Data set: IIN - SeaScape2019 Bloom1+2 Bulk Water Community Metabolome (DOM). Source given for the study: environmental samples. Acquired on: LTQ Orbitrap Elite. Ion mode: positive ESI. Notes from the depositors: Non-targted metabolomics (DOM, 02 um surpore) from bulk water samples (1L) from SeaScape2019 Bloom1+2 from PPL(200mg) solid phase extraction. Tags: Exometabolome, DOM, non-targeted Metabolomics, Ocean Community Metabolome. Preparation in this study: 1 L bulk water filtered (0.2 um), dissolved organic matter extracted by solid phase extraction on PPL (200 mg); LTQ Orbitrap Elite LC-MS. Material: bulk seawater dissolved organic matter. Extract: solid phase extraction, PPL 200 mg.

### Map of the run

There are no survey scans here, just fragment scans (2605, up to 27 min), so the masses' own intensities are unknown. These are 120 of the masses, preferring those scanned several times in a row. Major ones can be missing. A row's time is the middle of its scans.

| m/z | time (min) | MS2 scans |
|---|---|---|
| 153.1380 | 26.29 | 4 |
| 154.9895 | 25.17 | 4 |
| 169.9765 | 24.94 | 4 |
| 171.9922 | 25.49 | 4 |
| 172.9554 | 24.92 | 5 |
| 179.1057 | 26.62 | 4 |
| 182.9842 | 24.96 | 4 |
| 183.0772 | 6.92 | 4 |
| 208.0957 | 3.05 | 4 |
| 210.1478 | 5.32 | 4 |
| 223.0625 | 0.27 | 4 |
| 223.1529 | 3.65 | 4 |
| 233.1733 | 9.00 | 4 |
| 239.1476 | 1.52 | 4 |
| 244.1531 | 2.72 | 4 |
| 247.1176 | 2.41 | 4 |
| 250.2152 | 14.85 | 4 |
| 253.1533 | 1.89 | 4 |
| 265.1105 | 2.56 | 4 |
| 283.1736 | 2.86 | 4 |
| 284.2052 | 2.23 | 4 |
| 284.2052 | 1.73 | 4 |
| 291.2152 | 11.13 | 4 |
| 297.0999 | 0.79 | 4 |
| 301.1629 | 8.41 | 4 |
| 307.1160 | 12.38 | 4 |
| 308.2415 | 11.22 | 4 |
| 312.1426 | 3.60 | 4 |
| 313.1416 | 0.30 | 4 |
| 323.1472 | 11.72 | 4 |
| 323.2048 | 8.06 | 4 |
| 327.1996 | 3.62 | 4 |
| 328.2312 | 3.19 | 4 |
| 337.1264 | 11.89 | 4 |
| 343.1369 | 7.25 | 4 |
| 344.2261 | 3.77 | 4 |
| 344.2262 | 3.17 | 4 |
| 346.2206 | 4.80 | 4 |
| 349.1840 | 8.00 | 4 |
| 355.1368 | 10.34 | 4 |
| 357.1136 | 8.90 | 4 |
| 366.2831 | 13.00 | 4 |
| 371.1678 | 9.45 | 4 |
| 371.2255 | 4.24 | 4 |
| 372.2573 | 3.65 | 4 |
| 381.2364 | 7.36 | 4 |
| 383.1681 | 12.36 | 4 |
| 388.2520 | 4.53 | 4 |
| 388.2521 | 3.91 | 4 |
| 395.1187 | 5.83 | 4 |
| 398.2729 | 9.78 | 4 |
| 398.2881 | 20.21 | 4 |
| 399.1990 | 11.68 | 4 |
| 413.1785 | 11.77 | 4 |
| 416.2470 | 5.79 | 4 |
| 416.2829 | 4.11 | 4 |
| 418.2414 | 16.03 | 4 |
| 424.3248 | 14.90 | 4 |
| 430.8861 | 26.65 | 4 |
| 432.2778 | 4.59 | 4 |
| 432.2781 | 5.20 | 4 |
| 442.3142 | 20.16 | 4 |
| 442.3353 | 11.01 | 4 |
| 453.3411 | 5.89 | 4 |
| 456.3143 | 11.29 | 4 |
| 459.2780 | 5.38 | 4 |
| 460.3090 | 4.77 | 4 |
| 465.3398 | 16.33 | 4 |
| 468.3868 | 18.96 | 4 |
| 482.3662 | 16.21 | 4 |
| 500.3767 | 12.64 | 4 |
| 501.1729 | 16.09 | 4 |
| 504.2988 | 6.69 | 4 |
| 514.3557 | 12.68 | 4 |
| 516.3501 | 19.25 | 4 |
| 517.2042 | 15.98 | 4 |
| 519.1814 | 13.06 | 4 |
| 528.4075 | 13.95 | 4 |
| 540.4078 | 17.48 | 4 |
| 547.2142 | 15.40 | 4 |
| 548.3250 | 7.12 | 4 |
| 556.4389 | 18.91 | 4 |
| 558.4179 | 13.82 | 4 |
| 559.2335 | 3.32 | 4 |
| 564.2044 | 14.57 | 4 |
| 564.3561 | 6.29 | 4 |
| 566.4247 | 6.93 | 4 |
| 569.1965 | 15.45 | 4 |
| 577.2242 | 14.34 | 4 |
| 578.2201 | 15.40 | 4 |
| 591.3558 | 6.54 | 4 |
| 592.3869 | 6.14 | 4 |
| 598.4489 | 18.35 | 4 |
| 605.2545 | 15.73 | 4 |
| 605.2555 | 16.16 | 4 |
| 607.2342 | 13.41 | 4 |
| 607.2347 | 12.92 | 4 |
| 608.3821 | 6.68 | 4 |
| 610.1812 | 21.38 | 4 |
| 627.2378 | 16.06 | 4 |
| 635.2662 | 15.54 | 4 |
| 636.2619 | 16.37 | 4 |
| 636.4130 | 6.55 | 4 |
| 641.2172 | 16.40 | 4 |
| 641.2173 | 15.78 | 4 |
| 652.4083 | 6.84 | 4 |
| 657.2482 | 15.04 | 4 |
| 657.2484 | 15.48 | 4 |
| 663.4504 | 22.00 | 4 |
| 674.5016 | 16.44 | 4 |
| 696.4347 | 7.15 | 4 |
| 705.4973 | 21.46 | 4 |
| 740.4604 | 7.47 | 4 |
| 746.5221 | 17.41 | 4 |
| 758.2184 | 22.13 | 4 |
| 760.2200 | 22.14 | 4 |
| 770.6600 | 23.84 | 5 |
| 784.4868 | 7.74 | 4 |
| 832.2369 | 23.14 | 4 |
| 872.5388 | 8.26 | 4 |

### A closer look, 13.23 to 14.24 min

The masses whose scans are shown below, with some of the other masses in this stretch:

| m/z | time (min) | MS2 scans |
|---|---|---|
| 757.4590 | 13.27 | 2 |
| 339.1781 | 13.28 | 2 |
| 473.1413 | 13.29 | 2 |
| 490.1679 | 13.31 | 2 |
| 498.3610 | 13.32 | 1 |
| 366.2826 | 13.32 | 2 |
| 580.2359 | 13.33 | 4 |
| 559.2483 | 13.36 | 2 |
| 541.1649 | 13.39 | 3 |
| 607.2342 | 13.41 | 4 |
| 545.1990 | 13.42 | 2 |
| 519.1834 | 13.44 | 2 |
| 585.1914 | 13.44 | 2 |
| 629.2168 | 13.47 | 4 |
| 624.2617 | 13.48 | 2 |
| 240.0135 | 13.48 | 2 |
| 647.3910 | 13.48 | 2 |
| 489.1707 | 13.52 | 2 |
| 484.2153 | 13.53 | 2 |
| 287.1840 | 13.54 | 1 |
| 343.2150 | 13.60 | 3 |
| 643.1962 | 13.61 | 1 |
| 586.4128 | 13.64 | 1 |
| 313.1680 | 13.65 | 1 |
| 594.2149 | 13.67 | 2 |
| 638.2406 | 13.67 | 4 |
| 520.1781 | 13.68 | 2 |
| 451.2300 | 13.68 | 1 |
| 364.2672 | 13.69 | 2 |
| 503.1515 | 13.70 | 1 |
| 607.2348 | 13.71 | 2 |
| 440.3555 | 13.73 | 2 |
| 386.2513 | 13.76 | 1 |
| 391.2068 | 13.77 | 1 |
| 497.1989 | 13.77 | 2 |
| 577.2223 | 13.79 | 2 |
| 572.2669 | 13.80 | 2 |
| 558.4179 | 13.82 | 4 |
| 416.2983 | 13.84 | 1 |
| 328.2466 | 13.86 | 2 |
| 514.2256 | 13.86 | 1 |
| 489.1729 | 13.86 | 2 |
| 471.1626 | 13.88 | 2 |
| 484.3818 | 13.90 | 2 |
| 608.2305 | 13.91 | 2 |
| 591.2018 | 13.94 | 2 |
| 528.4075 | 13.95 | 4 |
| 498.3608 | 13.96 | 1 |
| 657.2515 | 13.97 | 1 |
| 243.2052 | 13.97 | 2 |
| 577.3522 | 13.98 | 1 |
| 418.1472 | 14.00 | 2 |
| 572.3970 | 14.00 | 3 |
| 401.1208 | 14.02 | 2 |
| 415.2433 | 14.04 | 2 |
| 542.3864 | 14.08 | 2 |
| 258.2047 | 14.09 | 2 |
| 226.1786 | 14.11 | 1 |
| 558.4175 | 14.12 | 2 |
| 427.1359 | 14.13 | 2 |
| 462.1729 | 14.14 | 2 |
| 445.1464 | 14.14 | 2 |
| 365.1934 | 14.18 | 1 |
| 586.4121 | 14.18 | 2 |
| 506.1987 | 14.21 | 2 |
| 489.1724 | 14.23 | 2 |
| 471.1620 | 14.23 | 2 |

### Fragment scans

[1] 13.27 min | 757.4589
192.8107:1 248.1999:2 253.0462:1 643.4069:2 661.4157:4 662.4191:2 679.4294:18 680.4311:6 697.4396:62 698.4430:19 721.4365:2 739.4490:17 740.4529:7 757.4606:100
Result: Tentative composition C42H65N2O10+. A better scan would help confirm this.
Fragment ions: 679.4294: C40H59N2O7+ (C2H6O3 lost); 697.4396: C40H61N2O8+ (C2H4O2 lost); 739.4490: C42H63N2O9+ (H2O lost); 757.4606: C42H65N2O10+ (precursor)

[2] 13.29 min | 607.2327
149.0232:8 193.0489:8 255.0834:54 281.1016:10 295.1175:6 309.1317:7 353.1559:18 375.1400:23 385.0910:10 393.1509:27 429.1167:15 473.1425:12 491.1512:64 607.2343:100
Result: C28H40NaO13+; most likely C28H40O13 as [M+Na]+. No structure assigned.
Fragment ions: 149.0232: C8H5O3+; 193.0489: C10H9O4+; 255.0834: C10H16NaO6+; 281.1016: C14H17O6+; 295.1175: C15H19O6+; 309.1317: C16H21O6+; 353.1559: C16H26NaO7+; 375.1400: C18H24NaO7+; 393.1509: C18H26NaO8+; 491.1512: C22H28NaO11+; 607.2343: C28H40NaO13+ (precursor)

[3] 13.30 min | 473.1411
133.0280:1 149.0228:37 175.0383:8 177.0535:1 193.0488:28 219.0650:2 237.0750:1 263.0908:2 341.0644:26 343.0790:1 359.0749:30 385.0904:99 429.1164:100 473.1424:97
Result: [M+H]+ of C24H24O10; a weak lead is O=C1OCCOCCOC(=O)c2cccc(c2)C(=O)OCCOCCOC(=O)c2cccc1c2 or something close to it. Class: Carboxylic acids and derivatives.
Fragment ions: 149.0228: C8H5O3+; 175.0383: C10H7O3+; 193.0488: C10H9O4+; 341.0644: C18H13O7+; 359.0749: C18H15O8+; 385.0904: C20H17O8+ (C4H8O2 lost); 429.1164: C22H21O9+ (C2H4O lost); 473.1424: C24H25O10+ (precursor)

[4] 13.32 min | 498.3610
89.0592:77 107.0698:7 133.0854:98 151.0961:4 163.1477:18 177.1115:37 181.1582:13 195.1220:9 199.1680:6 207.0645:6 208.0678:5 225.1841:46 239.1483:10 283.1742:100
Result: C24H52NO9+; most likely C24H48O9 as [M+NH4]+. No structure assigned.
Fragment ions: 89.0592: C4H9O2+; 107.0698: C4H11O3+; 133.0854: C6H13O3+; 151.0961: C6H15O4+; 163.1477: C12H19+; 177.1115: C8H17O4+; 181.1582: C12H21O+; 195.1220: C8H19O5+; 199.1680: C12H23O2+; 207.0645: C11H11O4+; 225.1841: C14H25O2+; 239.1483: C10H23O6+; 283.1742: C12H27O7+

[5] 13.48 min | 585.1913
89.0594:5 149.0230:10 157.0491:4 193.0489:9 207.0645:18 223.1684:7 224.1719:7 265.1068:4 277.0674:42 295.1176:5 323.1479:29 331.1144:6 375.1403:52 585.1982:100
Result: Fragments with one fitting formula: 157.0491 C7H9O4+, 89.0594 C4H9O2+. No formula scored well. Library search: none.

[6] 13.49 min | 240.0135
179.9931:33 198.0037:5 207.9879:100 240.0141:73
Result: Likely methyl 2-(1,3-benzothiazol-2-ylsulfanyl)acetate, COC(=O)CSc1nc2ccccc2s1 (C10H9NO2S2, [M+H]+). Class: Benzothiazoles.
Possible structures for C10H9NO2S2 [M+H]+ (probability): methyl 2-(1,3-benzothiazol-2-ylsulfanyl)acetate, COC(=O)CSc1nc2ccccc2s1: 0.80; something else: 0.20
Fragment ions: 179.9931: C8H6NS2+ (piece *CSc1nc2ccccc2s1); 198.0037: C8H8NOS2+ (C2H2O lost); 207.9879: C9H6NOS2+ (CH4O lost); 240.0141: C10H10NO2S2+ (precursor)

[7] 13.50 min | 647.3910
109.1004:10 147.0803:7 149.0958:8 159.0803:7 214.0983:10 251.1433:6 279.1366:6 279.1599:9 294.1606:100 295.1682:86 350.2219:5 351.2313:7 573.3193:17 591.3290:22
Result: Losses from the precursor: C4H8 to 591.3290. Ranked ion formulas (unconfirmed): C40H55O7+ 0.80. The first would be C40H54O7 as [M+H]+. Assuming C40H55O7+: fragment formulas: 591.3290 C36H47O7+, 573.3193 C36H45O6+, 351.2313 C24H31O2+, 295.1682 C20H23O2+, 279.1366 C19H19O2+, 159.0803 C11H11O+, 149.0958 C10H13O+, 147.0803 C10H11O+, 109.1004 C8H13+. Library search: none.

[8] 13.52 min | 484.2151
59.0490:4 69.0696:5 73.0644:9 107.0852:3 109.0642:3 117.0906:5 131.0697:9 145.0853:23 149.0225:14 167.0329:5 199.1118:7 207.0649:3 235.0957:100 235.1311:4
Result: Tentative composition C23H34NO10+.
Fragment ions: 59.0490: C3H7O+; 69.0696: C5H9+; 73.0644: C4H9O+; 117.0906: C6H13O2+; 131.0697: C6H11O3+; 145.0853: C7H13O3+; 149.0225: C8H5O3+; 167.0329: C8H7O4+; 199.1118: C14H15O+; 235.0957: C13H15O4+

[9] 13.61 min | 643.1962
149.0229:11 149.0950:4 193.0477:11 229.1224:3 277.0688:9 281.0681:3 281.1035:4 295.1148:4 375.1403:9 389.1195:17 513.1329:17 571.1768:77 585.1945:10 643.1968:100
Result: C30H36NaO14+; most likely C30H36O14 as [M+Na]+. No structure assigned.
Fragment ions: 149.0229: C8H5O3+; 149.0950: C10H13O+; 229.1224: C15H17O2+; 277.0688: C14H13O6+; 295.1148: C13H20NaO6+; 375.1403: C18H24NaO7+; 389.1195: C18H22NaO8+; 571.1768: C27H32NaO12+ (C3H4O2 lost); 585.1945: C30H33O12+; 643.1968: C30H36NaO14+ (precursor)

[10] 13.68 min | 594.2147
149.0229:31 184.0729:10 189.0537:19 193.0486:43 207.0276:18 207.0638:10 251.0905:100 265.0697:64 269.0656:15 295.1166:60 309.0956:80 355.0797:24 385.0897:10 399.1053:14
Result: C28H36NO13+; most likely C28H32O13 as [M+NH4]+. No structure assigned.
Fragment ions: 149.0229: C8H5O3+; 189.0537: C11H9O3+; 193.0486: C10H9O4+; 207.0276: C10H7O5+; 207.0638: C11H11O4+; 251.0905: C13H15O5+; 265.0697: C13H13O6+; 269.0656: C12H13O7+; 295.1166: C15H19O6+; 309.0956: C15H17O7+; 355.0797: C19H15O7+; 385.0897: C20H17O8+; 399.1053: C21H19O8+

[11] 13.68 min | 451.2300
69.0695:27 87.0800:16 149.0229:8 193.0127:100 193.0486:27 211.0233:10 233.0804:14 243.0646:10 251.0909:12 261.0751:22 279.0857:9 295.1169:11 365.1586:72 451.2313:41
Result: Tentative composition C24H35O8+.
Fragment ions: 69.0695: C5H9+; 87.0800: C5H11O+; 149.0229: C8H5O3+; 193.0127: C9H5O5+; 193.0486: C10H9O4+; 211.0233: C9H7O6+; 233.0804: C13H13O4+; 243.0646: C14H11O4+; 251.0909: C13H15O5+; 261.0751: C14H13O5+; 279.0857: C14H15O6+; 295.1169: C15H19O6+; 365.1586: C19H25O7+ (C5H10O lost); 451.2313: C24H35O8+ (precursor)

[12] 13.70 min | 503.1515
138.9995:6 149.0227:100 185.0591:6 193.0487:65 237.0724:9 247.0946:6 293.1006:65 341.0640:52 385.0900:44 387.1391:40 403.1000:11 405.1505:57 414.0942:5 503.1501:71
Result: C25H27O11+; most likely C25H26O11 as [M+H]+. No structure assigned.
Fragment ions: 149.0227: C8H5O3+; 185.0591: C12H9O2+; 193.0487: C10H9O4+; 293.1006: C15H17O6+; 341.0640: C18H13O7+; 385.0900: C20H17O8+; 403.1000: C20H19O9+; 503.1501: C25H27O11+ (precursor)

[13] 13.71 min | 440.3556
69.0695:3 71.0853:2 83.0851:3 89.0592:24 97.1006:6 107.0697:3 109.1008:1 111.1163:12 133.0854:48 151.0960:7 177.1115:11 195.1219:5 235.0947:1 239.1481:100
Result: C22H50NO7+; most likely C22H46O7 as [M+NH4]+. No structure assigned.
Possible structures for C22H46O7 [M+NH4]+ (probability): OCCCCCCCCCCCCOCCOCCOCCOCCOCCO: 0.21; CCCCCCCCCCC(O)COCCOCCOCCOCCOCCO: 0.05; something else: 0.74
Fragment ions: 89.0592: C4H9O2+; 97.1006: C7H13+; 111.1163: C8H15+; 133.0854: C6H13O3+; 151.0960: C6H15O4+; 177.1115: C8H17O4+; 195.1219: C8H19O5+; 239.1481: C10H23O6+

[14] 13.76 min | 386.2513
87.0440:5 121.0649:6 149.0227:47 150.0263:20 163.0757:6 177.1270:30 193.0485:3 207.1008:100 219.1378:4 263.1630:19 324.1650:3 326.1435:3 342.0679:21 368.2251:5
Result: [M+NH4]+ of C20H32O6; best candidate, uncertain: Cc1cc(CCC(=O)OCCOCCOCCO)cc(C(C)(C)C)c1O. Class: Benzene and substituted derivatives.
Possible structures for C20H32O6 [M+NH4]+ (probability): Cc1cc(CCC(=O)OCCOCCOCCO)cc(C(C)(C)C)c1O: 0.59; something else: 0.41
Fragment ions: 87.0440: C4H7O2+; 121.0649: C8H9O+; 149.0227: C8H5O3+; 163.0757: C10H11O2+; 177.1270: C12H17O+; 207.1008: C12H15O3+

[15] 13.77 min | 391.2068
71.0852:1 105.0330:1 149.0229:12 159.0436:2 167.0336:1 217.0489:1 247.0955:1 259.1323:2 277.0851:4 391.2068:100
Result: Comes out with scan 14, and together they fit one molecule, C20H32O6, as [M+NH4]+ there and [M+Na]+ here. Without that clue: Ranked ion formulas (unconfirmed): C20H32NaO6+ 0.08. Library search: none.

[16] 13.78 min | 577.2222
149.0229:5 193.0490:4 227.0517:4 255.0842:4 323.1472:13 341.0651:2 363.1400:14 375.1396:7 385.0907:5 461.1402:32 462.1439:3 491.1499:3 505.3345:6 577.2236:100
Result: C27H38NaO12+; most likely C27H38O12 as [M+Na]+. No structure assigned.
Fragment ions: 149.0229: C8H5O3+; 193.0490: C10H9O4+; 227.0517: C8H12NaO6+; 323.1472: C17H23O6+; 363.1400: C17H24NaO7+; 375.1396: C18H24NaO7+; 461.1402: C21H26NaO10+; 491.1499: C22H28NaO11+ (C5H10O lost); 577.2236: C27H38NaO12+ (precursor)

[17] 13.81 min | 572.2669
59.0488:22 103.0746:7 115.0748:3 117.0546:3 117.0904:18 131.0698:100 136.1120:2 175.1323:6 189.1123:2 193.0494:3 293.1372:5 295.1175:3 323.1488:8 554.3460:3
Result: Appears at about the same time as scan 16, and the two masses fit one molecule, C27H38O12, as [M+Na]+ there and [M+NH4]+ here. That would make the ion C27H42NO12+.
Fragment ions: 59.0488: C3H7O+; 103.0746: C5H11O2+; 117.0904: C6H13O2+; 131.0698: C6H11O3+; 175.1323: C9H19O3+; 293.1372: C16H21O5+; 323.1488: C17H23O6+

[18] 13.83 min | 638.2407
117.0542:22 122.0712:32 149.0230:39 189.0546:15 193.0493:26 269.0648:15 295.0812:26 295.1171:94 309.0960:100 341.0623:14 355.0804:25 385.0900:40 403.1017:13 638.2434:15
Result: This mass peaks at the same time as that of scan 9, and together they fit one molecule, C30H36O14, as [M+Na]+ there and [M+NH4]+ here. The ion is then C30H40NO14+.
Fragment ions: 117.0542: C5H9O3+; 149.0230: C8H5O3+; 189.0546: C11H9O3+; 193.0493: C10H9O4+; 269.0648: C12H13O7+; 295.0812: C14H15O7+; 295.1171: C15H19O6+; 309.0960: C15H17O7+; 355.0804: C19H15O7+; 385.0900: C20H17O8+; 403.1017: C20H19O9+; 638.2434: C30H40NO14+ (precursor)

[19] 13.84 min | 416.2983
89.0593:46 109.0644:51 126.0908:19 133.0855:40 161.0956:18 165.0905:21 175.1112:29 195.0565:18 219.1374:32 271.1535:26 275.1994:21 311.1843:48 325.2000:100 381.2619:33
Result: C22H42NO6+; most likely C22H38O6 as [M+NH4]+. No structure assigned.
Fragment ions: 109.0644: C7H9O+; 161.0956: C11H13O+; 165.0905: C10H13O2+; 175.1112: C12H15O+; 219.1374: C14H19O2+; 271.1535: C14H23O5+; 381.2619: C22H37O5+ (H2O + NH3 lost)

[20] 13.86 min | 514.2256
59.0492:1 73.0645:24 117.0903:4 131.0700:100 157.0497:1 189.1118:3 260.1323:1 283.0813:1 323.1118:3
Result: Tentative composition C24H36NO11+.
Fragment ions: 73.0645: C4H9O+; 131.0700: C6H11O3+

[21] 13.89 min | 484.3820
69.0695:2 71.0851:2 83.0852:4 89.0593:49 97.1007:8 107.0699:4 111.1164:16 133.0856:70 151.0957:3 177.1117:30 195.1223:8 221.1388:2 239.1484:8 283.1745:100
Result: C24H54NO8+; most likely C24H50O8 as [M+NH4]+. No structure assigned.
Possible structures for C24H50O8 [M+NH4]+ (probability): OCCCCCCCCCCCCOCCOCCOCCOCCOCCOCCO: 0.26; CCCCCCCCCCC(O)COCCOCCOCCOCCOCCOCCO: 0.06; something else: 0.68
Fragment ions: 89.0593: C4H9O2+; 97.1007: C7H13+; 107.0699: C4H11O3+; 111.1164: C8H15+; 133.0856: C6H13O3+; 177.1117: C8H17O4+; 195.1223: C8H19O5+; 239.1484: C10H23O6+; 283.1745: C12H27O7+

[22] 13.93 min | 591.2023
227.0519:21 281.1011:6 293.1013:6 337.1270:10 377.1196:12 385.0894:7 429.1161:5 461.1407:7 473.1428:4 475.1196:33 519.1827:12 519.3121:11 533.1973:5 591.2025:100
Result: C27H36NaO13+; most likely C27H36O13 as [M+Na]+. No structure assigned. A better scan would help confirm this.
Fragment ions: 227.0519: C8H12NaO6+; 281.1011: C14H17O6+; 293.1013: C15H17O6+; 337.1270: C17H21O7+; 377.1196: C17H22NaO8+; 461.1407: C21H26NaO10+; 473.1428: C24H25O10+; 475.1196: C21H24NaO11+; 519.1827: C24H32NaO11+ (C3H4O2 lost); 533.1973: C25H34NaO11+ (C2H2O2 lost); 591.2025: C27H36NaO13+ (precursor)

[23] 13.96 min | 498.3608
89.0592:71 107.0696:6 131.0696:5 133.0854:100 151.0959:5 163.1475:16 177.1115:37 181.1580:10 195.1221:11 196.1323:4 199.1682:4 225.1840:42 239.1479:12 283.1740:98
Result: C24H52NO9+; most likely C24H48O9 as [M+NH4]+. No structure assigned.
Fragment ions: 89.0592: C4H9O2+; 107.0696: C4H11O3+; 131.0696: C6H11O3+; 133.0854: C6H13O3+; 151.0959: C6H15O4+; 163.1475: C12H19+; 177.1115: C8H17O4+; 181.1580: C12H21O+; 195.1221: C8H19O5+; 196.1323: C11H18NO2+; 199.1682: C12H23O2+; 225.1840: C14H25O2+; 239.1479: C10H23O6+; 283.1740: C12H27O7+

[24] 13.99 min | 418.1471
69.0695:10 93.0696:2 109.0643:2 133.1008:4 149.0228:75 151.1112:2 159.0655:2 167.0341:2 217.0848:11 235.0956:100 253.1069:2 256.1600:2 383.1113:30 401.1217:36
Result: C21H24NO8+; most likely C21H20O8 as [M+NH4]+. No structure assigned.
Possible structures for C21H20O8 [M+NH4]+ (probability): CC(C)(COC(=O)c1ccc(C(=O)O)cc1)COC(=O)c1ccc(C(=O)O)cc1: 0.17; CC(C)(COC(=O)c1ccccc1C(=O)O)COC(=O)c1ccccc1C(=O)O: 0.07; CC(C)(COC(=O)c1cccc(C(=O)O)c1)COC(=O)c1cccc(C(=O)O)c1: 0.07; 4-[5-(4-carboxybenzoyl)oxypentoxycarbonyl]benzoic acid, O=C(O)c1ccc(C(=O)OCCCCCOC(=O)c2ccc(C(=O)O)cc2)cc1: 0.04; something else: 0.65
Fragment ions: 69.0695: C5H9+; 149.0228: C8H5O3+; 217.0848: C13H13O3+; 235.0956: C13H15O4+; 383.1113: C21H19O7+ (H2O + NH3 lost); 401.1217: C21H21O8+ (NH3 lost)

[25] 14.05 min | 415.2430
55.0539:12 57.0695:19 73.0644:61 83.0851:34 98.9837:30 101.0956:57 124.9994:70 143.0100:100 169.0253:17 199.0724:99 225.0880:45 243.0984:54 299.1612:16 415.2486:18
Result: C18H40O8P+; most likely C18H39O8P as [M+H]+. No structure assigned. Class: Organic phosphoric acids and derivatives.
Possible structures for C18H39O8P [M+H]+ (probability): bis(2-butoxyethyl) 2-(3-hydroxybutoxy)ethyl phosphate, CCCCOCCOP(=O)(OCCOCCCC)OCCOCCC(C)O: 0.20; bis(2-butoxyethyl) 2-(4-hydroxybutoxy)ethyl phosphate, CCCCOCCOP(=O)(OCCOCCCC)OCCOCCCCO: 0.11; bis(2-butoxyethyl) 2-(2-hydroxybutoxy)ethyl phosphate, CCCCOCCOP(=O)(OCCOCCCC)OCCOCC(O)CC (in silico): 0.03; bis(2-butoxyethyl) 2-(1-hydroxybutoxy)ethyl phosphate, CCCCOCCOP(=O)(OCCOCCCC)OCCOC(O)CCC: 0.03; something else: 0.63
Fragment ions: 55.0539: C4H7+; 57.0695: C4H9+; 73.0644: C4H9O+; 83.0851: C6H11+; 98.9837: H4O4P+; 101.0956: C6H13O+; 124.9994: C2H6O4P+; 143.0100: C2H8O5P+; 169.0253: C4H10O5P+; 199.0724: C6H16O5P+; 225.0880: C8H18O5P+; 243.0984: C8H20O6P+; 299.1612: C12H28O6P+; 415.2486: C18H40O8P+ (precursor)

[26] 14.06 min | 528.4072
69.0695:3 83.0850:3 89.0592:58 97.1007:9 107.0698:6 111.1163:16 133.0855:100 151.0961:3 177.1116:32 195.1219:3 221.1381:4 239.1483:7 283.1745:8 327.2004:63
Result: C26H58NO9+; most likely C26H54O9 as [M+NH4]+. No structure assigned.
Possible structures for C26H54O9 [M+NH4]+ (probability): CCCCCCCCCCC(O)COCCOCCOCCOCCOCCOCCOCCO: 0.15; OCCCCCCCCCCCCOCCOCCOCCOCCOCCOCCOCCO (in silico): 0.05; CCCCCCCCCCCC(O)OCCOCCOCCOCCOCCOCCOCCO (in silico): 0.03; something else: 0.77
Fragment ions: 89.0592: C4H9O2+; 97.1007: C7H13+; 107.0698: C4H11O3+; 111.1163: C8H15+; 133.0855: C6H13O3+; 177.1116: C8H17O4+; 221.1381: C10H21O5+; 239.1483: C10H23O6+; 283.1745: C12H27O7+; 327.2004: C14H31O8+

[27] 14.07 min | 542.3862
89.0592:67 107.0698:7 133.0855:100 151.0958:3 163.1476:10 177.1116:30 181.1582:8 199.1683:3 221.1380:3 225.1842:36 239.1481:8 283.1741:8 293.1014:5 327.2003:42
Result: C26H56NO10+; most likely C26H52O10 as [M+NH4]+. No structure assigned.
Fragment ions: 89.0592: C4H9O2+; 107.0698: C4H11O3+; 133.0855: C6H13O3+; 163.1476: C12H19+; 177.1116: C8H17O4+; 181.1582: C12H21O+; 225.1842: C14H25O2+; 239.1481: C10H23O6+; 283.1741: C12H27O7+; 327.2003: C14H31O8+

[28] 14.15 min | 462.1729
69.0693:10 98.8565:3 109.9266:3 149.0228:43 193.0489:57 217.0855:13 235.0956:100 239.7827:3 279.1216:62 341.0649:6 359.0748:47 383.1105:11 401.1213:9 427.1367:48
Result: C23H28NO9+; most likely C23H24O9 as [M+NH4]+. No structure assigned.
Fragment ions: 69.0693: C5H9+; 149.0228: C8H5O3+; 193.0489: C10H9O4+; 217.0855: C13H13O3+; 235.0956: C13H15O4+; 279.1216: C15H19O5+; 359.0748: C18H15O8+; 383.1105: C21H19O7+; 401.1213: C21H21O8+ (C2H7NO lost); 427.1367: C23H23O8+ (H2O + NH3 lost)

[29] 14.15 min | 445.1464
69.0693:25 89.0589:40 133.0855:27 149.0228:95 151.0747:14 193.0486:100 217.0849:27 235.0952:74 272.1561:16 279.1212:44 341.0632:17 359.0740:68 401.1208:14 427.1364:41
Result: Appears at about the same time as scan 28, and the two masses fit one molecule, C23H24O9, as [M+NH4]+ there and [M+H]+ here. So this ion is probably C23H25O9+.
Fragment ions: 69.0693: C5H9+; 89.0589: C4H9O2+; 133.0855: C6H13O3+; 149.0228: C8H5O3+; 151.0747: C9H11O2+; 193.0486: C10H9O4+; 217.0849: C13H13O3+; 235.0952: C13H15O4+; 279.1212: C15H19O5+; 359.0740: C18H15O8+ (C5H10O lost); 401.1208: C21H21O8+ (C2H4O lost); 427.1364: C23H23O8+ (H2O lost)

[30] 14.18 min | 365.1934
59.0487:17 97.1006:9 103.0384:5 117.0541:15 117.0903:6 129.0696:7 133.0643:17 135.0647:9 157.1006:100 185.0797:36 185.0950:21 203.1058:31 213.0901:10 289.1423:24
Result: C20H29O6+; most likely C20H28O6 as [M+H]+. No structure assigned.
Fragment ions: 59.0487: C3H7O+; 97.1006: C7H13+; 103.0384: C4H7O3+; 117.0541: C5H9O3+; 117.0903: C6H13O2+; 129.0696: C10H9+; 133.0643: C9H9O+; 135.0647: C5H11O4+; 157.1006: C12H13+; 185.0797: C9H13O4+; 185.0950: C13H13O+; 203.1058: C13H15O2+; 289.1423: C17H21O4+ (C3H8O2 lost)

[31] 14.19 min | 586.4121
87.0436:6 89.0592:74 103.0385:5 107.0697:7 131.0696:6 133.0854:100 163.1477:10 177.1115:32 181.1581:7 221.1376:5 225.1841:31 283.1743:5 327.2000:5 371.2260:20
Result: C28H60NO11+; most likely C28H56O11 as [M+NH4]+. No structure assigned.
Fragment ions: 87.0436: C4H7O2+; 89.0592: C4H9O2+; 103.0385: C4H7O3+; 107.0697: C4H11O3+; 131.0696: C6H11O3+; 133.0854: C6H13O3+; 163.1477: C12H19+; 177.1115: C8H17O4+; 181.1581: C12H21O+; 221.1376: C10H21O5+; 225.1841: C14H25O2+; 283.1743: C12H27O7+; 327.2000: C14H31O8+; 371.2260: C16H35O9+

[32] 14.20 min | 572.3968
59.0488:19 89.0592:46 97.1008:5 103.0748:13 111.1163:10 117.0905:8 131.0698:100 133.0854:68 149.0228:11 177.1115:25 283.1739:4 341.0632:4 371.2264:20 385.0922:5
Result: C27H58NO11+; most likely C27H54O11 as [M+NH4]+. No structure assigned.
Fragment ions: 59.0488: C3H7O+; 89.0592: C4H9O2+; 97.1008: C7H13+; 103.0748: C5H11O2+; 111.1163: C8H15+; 117.0905: C6H13O2+; 131.0698: C6H11O3+; 133.0854: C6H13O3+; 149.0228: C8H5O3+; 177.1115: C8H17O4+; 283.1739: C12H27O7+; 371.2264: C16H35O9+

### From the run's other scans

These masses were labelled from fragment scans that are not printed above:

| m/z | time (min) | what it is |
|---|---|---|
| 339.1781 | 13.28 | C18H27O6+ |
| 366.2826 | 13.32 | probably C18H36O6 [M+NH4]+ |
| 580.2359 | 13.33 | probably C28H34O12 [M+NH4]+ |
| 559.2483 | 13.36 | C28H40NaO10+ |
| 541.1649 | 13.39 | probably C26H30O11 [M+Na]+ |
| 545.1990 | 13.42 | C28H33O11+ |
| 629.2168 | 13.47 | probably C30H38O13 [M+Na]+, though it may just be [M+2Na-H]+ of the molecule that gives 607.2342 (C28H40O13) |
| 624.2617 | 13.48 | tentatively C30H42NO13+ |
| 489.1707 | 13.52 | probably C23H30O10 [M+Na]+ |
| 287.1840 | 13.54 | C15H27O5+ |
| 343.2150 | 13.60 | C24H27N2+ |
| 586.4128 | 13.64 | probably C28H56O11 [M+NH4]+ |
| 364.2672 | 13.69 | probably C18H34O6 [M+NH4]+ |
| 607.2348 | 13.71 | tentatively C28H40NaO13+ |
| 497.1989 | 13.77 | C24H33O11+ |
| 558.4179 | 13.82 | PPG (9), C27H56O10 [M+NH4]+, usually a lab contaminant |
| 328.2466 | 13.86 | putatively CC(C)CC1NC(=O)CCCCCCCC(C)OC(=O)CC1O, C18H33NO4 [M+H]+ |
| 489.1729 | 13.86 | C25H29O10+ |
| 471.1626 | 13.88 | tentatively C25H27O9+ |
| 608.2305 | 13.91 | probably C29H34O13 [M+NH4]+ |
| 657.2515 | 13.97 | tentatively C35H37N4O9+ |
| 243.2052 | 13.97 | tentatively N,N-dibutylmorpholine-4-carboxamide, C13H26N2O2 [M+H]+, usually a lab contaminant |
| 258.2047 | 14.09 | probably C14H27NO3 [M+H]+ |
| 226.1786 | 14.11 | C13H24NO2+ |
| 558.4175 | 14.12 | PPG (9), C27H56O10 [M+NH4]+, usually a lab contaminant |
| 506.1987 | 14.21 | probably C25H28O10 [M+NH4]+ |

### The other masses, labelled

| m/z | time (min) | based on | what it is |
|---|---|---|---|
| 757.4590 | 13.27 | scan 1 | tentatively C42H65N2O10+ |
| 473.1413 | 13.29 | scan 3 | tentatively O=C1OCCOCCOC(=O)c2cccc(c2)C(=O)OCCOCCOC(=O)c2cccc1c2 or an isomer, C24H24O10 [M+H]+, usually a lab contaminant |
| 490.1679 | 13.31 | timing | probably [M+NH4]+ of the molecule that gives 473.1413 (C24H24O10), usually a lab contaminant |
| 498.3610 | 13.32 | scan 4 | probably C24H48O9 [M+NH4]+ |
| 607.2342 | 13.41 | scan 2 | probably C28H40O13 [M+Na]+ |
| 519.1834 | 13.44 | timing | probably [M+H]+ of the molecule that gives 541.1649 (C26H30O11) |
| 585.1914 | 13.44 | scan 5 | unassigned |
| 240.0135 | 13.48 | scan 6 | likely methyl 2-(1,3-benzothiazol-2-ylsulfanyl)acetate, C10H9NO2S2 [M+H]+, usually a lab contaminant |
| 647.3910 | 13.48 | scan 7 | unassigned |
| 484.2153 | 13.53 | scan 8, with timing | probably [M+NH4]+ of the molecule that gives 489.1707 (C23H30O10) |
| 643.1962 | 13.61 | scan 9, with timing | probably [M+Na]+ of the molecule that gives 638.2406 (C30H36O14) |
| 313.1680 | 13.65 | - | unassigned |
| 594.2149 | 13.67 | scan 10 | probably C28H32O13 [M+NH4]+ |
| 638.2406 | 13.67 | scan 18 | probably C30H36O14 [M+NH4]+ |
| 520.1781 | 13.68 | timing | probably [M+NH4]+ of the molecule that gives 503.1515 (C25H26O11) |
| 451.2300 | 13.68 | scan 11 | tentatively C24H35O8+ |
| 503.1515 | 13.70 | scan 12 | probably C25H26O11 [M+H]+ |
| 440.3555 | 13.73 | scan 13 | probably C22H46O7 [M+NH4]+ |
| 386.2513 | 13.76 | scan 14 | tentatively Cc1cc(CCC(=O)OCCOCCOCCO)cc(C(C)(C)C)c1O, C20H32O6 [M+NH4]+, usually a lab contaminant |
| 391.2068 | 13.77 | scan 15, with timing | probably [M+Na]+ of the molecule that gives 386.2513 (tentatively Cc1cc(CCC(=O)OCCOCCOCCO)cc(C(C)(C)C)c1O), usually a lab contaminant |
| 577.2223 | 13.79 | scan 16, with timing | probably [M+Na]+ of the molecule that gives 572.2669 (C27H38O12) |
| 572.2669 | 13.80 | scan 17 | probably C27H38O12 [M+NH4]+ |
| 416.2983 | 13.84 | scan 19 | probably C22H38O6 [M+NH4]+ |
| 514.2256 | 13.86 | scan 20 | tentatively C24H36NO11+ |
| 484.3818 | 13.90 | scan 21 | probably C24H50O8 [M+NH4]+ |
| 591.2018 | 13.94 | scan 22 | probably C27H36O13 [M+Na]+ |
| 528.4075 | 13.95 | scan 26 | probably C26H54O9 [M+NH4]+ |
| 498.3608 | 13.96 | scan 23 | probably C24H48O9 [M+NH4]+ |
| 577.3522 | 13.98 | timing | probably [M+Na]+ of the molecule that gives 572.3970 (C27H54O11) |
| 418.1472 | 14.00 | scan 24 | probably C21H20O8 [M+NH4]+ |
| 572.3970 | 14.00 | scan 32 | probably C27H54O11 [M+NH4]+ |
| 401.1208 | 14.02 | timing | probably [M+H]+ of the molecule that gives 418.1472 (C21H20O8) |
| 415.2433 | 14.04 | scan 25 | probably C18H39O8P [M+H]+ |
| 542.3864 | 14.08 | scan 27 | probably C26H52O10 [M+NH4]+ |
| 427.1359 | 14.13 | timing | probably [M+H-H2O]+ of the molecule that gives 445.1464 (C23H24O9) |
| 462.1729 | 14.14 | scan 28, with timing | probably [M+NH4]+ of the molecule that gives 445.1464 (C23H24O9) |
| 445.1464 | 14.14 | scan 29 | probably C23H24O9 [M+H]+ |
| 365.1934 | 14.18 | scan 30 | probably C20H28O6 [M+H]+ |
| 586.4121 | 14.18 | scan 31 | probably C28H56O11 [M+NH4]+ |
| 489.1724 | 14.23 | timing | probably [M+H]+ of the molecule that gives 506.1987 (C25H28O10) |
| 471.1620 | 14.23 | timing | probably [M+H-H2O]+ of the molecule that gives 506.1987 (C25H28O10) |

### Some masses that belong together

- At 13.29 min, 2 masses probably come from one molecule, tentatively O=C1OCCOCCOC(=O)c2cccc(c2)C(=O)OCCOCCOC(=O)c2cccc1c2 or an isomer (C24H24O10), usually a lab contaminant: 473.1413 [M+H]+ and 490.1679 [M+NH4]+.
- At 13.39 min, 2 masses probably come from one molecule, C26H30O11: 541.1649 [M+Na]+ and 519.1834 [M+H]+.
- At 13.52 min, 2 masses probably come from one molecule, C23H30O10: 489.1707 [M+Na]+ and 484.2153 [M+NH4]+.
- At 13.67 min, 2 masses probably come from one molecule, C30H36O14: 638.2406 [M+NH4]+ and 643.1962 [M+Na]+.
- At 13.70 min, 2 masses probably come from one molecule, C25H26O11: 503.1515 [M+H]+ and 520.1781 [M+NH4]+.
- At 13.76 min, 2 masses probably come from one molecule, tentatively Cc1cc(CCC(=O)OCCOCCOCCO)cc(C(C)(C)C)c1O (C20H32O6), usually a lab contaminant: 386.2513 [M+NH4]+ and 391.2068 [M+Na]+.
- At 13.80 min, 2 masses probably come from one molecule, C27H38O12: 572.2669 [M+NH4]+ and 577.2223 [M+Na]+.
- At 14.00 min, 2 masses probably come from one molecule, C21H20O8: 418.1472 [M+NH4]+ and 401.1208 [M+H]+.
- At 14.00 min, 2 masses probably come from one molecule, C27H54O11: 572.3970 [M+NH4]+ and 577.3522 [M+Na]+.
- At 14.14 min, 3 masses probably come from one molecule, C23H24O9: 445.1464 [M+H]+, 462.1729 [M+NH4]+ and 427.1359 [M+H-H2O]+.
- At 14.21 min, 3 masses probably come from one molecule, C25H28O10: 506.1987 [M+NH4]+, 489.1724 [M+H]+ and 471.1620 [M+H-H2O]+.